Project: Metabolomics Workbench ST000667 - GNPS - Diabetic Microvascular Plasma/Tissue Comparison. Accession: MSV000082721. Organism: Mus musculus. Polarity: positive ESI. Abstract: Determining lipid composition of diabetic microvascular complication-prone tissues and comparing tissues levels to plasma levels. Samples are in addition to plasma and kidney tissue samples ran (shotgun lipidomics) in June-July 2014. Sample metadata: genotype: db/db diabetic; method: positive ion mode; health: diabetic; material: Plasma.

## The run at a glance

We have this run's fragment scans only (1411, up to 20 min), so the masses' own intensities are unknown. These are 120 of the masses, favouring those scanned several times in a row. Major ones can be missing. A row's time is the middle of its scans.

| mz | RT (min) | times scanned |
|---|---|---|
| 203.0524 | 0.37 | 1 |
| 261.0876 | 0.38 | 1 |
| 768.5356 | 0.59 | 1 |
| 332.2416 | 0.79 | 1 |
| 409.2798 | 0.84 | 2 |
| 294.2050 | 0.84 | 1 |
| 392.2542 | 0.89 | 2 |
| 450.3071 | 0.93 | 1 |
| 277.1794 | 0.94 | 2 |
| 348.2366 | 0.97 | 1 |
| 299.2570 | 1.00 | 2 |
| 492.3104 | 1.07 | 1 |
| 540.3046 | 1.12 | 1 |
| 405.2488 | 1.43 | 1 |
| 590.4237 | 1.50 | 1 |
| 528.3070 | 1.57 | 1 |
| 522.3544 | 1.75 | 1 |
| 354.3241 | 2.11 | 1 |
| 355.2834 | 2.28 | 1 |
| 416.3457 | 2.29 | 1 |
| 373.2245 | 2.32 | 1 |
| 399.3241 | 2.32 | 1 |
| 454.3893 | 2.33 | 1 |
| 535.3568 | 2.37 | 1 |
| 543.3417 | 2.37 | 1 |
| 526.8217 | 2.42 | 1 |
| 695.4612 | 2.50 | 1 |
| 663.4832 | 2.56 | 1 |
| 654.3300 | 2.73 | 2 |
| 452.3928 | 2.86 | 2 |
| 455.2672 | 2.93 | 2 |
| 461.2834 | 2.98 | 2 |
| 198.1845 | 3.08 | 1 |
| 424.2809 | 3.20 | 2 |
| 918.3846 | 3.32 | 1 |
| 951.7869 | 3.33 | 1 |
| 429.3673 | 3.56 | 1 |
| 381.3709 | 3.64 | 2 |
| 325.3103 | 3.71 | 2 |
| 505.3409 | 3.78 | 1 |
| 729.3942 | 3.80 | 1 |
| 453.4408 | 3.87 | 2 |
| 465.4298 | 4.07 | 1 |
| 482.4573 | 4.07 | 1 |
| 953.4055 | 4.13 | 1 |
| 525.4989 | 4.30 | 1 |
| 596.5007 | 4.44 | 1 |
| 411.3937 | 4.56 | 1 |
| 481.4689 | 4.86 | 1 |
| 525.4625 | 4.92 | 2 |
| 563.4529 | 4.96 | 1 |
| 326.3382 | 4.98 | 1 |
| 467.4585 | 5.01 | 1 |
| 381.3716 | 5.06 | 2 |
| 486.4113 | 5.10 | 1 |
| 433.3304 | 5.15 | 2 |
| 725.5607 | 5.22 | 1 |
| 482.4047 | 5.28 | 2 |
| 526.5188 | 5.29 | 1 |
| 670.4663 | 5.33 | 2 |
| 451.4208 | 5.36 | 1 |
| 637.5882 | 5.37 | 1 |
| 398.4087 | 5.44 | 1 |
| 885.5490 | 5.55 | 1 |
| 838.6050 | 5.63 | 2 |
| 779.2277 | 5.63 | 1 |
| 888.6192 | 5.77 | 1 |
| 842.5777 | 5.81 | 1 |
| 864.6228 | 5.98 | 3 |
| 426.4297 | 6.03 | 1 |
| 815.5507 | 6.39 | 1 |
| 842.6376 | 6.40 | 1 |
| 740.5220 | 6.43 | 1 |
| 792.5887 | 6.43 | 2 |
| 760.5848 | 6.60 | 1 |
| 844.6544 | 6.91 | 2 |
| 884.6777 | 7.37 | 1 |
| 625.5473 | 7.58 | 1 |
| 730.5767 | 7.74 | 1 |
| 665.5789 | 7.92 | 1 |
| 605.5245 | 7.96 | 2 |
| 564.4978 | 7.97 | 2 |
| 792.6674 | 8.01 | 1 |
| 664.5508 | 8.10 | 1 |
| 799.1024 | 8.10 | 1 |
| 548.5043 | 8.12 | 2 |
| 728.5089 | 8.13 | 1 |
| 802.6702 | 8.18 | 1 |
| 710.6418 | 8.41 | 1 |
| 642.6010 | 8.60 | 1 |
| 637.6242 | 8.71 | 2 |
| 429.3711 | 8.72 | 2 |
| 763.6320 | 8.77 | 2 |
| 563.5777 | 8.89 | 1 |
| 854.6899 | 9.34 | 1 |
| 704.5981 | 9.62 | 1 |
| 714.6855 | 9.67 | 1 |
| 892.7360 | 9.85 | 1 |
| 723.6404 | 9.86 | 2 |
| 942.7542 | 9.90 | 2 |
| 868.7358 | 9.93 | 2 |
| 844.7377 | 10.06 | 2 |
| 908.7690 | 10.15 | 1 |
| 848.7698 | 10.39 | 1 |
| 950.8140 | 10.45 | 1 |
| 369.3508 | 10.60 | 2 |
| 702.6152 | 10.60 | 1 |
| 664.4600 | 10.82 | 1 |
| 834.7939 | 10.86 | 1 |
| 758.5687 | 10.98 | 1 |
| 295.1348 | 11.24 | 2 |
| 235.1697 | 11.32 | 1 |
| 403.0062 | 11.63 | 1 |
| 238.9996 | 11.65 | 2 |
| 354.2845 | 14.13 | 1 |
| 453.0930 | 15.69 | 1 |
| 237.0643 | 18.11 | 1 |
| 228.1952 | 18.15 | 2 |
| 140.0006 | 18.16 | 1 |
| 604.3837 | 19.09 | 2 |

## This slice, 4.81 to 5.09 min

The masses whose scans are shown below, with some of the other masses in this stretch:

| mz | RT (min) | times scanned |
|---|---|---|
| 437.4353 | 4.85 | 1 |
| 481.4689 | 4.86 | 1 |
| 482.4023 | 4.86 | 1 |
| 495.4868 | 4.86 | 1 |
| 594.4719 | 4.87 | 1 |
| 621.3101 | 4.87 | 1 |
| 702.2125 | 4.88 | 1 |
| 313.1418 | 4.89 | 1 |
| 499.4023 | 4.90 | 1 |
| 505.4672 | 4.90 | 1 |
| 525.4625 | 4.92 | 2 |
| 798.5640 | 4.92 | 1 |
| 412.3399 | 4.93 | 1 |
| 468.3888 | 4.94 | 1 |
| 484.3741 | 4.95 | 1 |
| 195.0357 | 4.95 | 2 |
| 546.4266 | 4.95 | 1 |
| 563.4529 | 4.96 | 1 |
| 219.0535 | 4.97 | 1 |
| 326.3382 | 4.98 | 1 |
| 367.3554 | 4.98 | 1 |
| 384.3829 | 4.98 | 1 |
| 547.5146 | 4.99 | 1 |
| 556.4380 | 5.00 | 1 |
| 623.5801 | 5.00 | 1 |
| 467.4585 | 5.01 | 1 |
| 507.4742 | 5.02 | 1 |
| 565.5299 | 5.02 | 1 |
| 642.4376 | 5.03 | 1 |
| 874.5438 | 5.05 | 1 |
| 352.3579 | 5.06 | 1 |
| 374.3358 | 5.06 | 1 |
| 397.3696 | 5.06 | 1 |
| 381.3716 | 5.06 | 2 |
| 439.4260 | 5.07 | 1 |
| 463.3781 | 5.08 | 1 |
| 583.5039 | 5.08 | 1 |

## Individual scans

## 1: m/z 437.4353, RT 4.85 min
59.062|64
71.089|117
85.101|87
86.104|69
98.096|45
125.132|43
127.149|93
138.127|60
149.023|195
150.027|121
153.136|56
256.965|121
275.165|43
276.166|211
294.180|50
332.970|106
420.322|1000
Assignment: Low-mass fragments fit 127.149 C9H19+, 85.101 C6H13+.

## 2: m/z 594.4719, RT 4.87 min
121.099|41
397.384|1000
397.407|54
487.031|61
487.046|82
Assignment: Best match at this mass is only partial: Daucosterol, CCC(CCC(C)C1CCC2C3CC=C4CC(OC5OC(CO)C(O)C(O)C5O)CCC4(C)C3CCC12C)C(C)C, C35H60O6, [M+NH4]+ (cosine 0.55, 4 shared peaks).

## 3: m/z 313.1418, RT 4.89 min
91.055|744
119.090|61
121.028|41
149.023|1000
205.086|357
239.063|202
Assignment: Likely Benzyl butyl phthalate, CCCCOC(=O)c1ccccc1C(=O)OCc1ccccc1 or a close isomer (C19H20O4, [M+H]+). Estimated probability 0.81. Class: Benzene and substituted derivatives.
Chance of each structure for C19H20O4 [M+H]+: 45% Benzyl butyl phthalate, CCCCOC(=O)c1ccccc1C(=O)OCc1ccccc1 | 55% not listed

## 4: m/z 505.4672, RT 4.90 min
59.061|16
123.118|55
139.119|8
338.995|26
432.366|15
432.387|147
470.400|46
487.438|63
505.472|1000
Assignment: Low-mass fragments fit 123.118 C9H15+, 59.061 C2H7N2+.

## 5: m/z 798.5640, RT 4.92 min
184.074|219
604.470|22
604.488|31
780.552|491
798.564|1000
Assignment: Ion C44H81NO9P+, likely [M+H]+ of C44H80NO9P; structure open. Estimated probability 0.87. Class: Glycerophospholipids.

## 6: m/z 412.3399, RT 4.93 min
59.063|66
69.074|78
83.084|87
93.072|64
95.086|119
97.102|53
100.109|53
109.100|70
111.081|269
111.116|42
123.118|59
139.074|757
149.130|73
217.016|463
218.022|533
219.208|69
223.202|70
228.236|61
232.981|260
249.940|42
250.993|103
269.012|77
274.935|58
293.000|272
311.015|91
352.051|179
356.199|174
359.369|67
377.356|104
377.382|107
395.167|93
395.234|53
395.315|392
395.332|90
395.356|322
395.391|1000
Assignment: Losses from the precursor: NH3 to 395.315. Low-mass fragments fit 123.118 C9H15+, 97.102 C7H13+, 95.086 C7H11+.

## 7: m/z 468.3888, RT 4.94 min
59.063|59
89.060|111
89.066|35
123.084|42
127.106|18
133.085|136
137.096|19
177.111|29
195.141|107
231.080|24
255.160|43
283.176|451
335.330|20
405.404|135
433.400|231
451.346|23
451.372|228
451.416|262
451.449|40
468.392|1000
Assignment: Ion C24H54NO7+, likely [M+NH4]+ of C24H50O7; structure open.

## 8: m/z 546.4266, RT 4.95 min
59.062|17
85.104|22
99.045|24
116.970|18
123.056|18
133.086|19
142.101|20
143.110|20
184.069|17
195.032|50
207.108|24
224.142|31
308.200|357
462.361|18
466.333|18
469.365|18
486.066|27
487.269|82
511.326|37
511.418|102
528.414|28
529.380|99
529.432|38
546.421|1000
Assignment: Low-mass fragments fit 99.045 C5H7O2+. Tentative formulas, best first: C32H56N3O4+, score 0.13.

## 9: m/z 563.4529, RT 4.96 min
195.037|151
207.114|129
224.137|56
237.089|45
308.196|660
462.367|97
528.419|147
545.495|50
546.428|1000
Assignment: Losses from the precursor: NH3 to 546.428, H2O + NH3 to 528.419. Best ion formula, uncertain: C32H59N4O4+. Estimated probability 0.62.

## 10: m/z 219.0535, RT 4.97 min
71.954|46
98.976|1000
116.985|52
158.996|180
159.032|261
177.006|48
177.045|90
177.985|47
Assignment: Reads as metal adduct ion. Estimated probability 0.60.

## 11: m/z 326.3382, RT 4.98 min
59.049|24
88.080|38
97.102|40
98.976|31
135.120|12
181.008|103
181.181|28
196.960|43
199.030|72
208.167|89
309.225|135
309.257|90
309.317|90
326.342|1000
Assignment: Low-mass fragments fit 97.102 C7H13+, 59.049 C3H7O+.

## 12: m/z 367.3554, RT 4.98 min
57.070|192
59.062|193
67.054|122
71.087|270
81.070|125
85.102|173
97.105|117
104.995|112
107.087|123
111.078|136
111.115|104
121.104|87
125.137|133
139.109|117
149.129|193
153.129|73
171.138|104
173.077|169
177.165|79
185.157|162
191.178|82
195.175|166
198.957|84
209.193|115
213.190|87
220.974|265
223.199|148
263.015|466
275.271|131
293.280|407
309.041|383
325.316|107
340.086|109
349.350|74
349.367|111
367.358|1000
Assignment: Best ion formula, uncertain: C24H47O2+. Some main peaks are unassigned, so the spectrum may be mixed.

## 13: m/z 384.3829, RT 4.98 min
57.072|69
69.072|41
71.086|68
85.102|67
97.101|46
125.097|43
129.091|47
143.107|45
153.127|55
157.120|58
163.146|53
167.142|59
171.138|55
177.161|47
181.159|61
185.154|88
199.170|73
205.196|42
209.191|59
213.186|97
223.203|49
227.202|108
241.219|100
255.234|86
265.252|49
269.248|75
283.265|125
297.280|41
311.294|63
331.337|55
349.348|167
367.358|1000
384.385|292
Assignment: Ion formula C24H50NO2+; adduct and structure open. Estimated probability 0.99. Class: Fatty Acyls.

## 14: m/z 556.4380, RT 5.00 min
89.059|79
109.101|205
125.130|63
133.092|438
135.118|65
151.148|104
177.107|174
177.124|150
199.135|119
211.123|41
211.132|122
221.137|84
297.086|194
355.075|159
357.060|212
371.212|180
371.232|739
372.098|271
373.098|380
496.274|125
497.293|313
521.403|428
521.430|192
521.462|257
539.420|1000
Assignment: Losses from the precursor: H2O + NH3 to 521.403. Low-mass fragments fit 151.148 C11H19+, 135.118 C10H15+, 109.101 C8H13+, 89.059 C4H9O2+.

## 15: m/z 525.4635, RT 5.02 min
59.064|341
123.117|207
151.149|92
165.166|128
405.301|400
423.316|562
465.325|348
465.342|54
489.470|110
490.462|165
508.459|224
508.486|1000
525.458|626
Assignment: Low-mass fragments fit 151.149 C11H19+, 123.117 C9H15+.

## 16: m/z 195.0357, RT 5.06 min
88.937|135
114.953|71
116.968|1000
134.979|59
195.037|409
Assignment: Reads as inorganic or metal-containing ion. Estimated probability 0.80.

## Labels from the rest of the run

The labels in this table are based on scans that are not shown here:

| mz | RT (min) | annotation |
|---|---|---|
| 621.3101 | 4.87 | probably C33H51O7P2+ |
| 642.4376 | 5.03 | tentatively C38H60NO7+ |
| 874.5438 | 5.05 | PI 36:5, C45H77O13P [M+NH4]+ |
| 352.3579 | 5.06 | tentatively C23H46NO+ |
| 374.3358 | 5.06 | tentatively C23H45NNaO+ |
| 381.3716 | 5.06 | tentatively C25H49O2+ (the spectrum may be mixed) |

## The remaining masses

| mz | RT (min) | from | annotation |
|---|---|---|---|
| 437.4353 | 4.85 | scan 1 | not assigned |
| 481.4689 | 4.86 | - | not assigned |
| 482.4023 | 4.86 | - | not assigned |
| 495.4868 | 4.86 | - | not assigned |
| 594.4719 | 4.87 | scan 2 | not assigned |
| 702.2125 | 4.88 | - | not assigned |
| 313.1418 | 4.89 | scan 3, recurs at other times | likely Benzyl butyl phthalate or an isomer, C19H20O4 [M+H]+, usually a lab contaminant (perhaps background, or a peak's tail) |
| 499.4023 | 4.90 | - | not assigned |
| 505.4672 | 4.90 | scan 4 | not assigned |
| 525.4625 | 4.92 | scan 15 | not assigned |
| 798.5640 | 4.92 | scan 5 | probably C44H80NO9P [M+H]+ |
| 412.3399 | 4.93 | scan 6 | not assigned |
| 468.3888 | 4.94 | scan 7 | probably C24H50O7 [M+NH4]+ |
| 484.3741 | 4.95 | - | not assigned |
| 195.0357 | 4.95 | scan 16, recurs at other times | probably an inorganic or metal-containing ion (perhaps background, or a peak's tail) |
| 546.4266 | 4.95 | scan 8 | not assigned |
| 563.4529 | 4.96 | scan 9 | tentatively C32H59N4O4+ |
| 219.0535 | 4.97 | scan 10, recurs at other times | probably a metal adduct ion (perhaps background, or a peak's tail) |
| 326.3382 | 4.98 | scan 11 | not assigned |
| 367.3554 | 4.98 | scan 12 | tentatively C24H47O2+ (the spectrum may be mixed) |
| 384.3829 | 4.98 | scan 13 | C24H50NO2+ |
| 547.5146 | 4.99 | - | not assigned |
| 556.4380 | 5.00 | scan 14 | not assigned |
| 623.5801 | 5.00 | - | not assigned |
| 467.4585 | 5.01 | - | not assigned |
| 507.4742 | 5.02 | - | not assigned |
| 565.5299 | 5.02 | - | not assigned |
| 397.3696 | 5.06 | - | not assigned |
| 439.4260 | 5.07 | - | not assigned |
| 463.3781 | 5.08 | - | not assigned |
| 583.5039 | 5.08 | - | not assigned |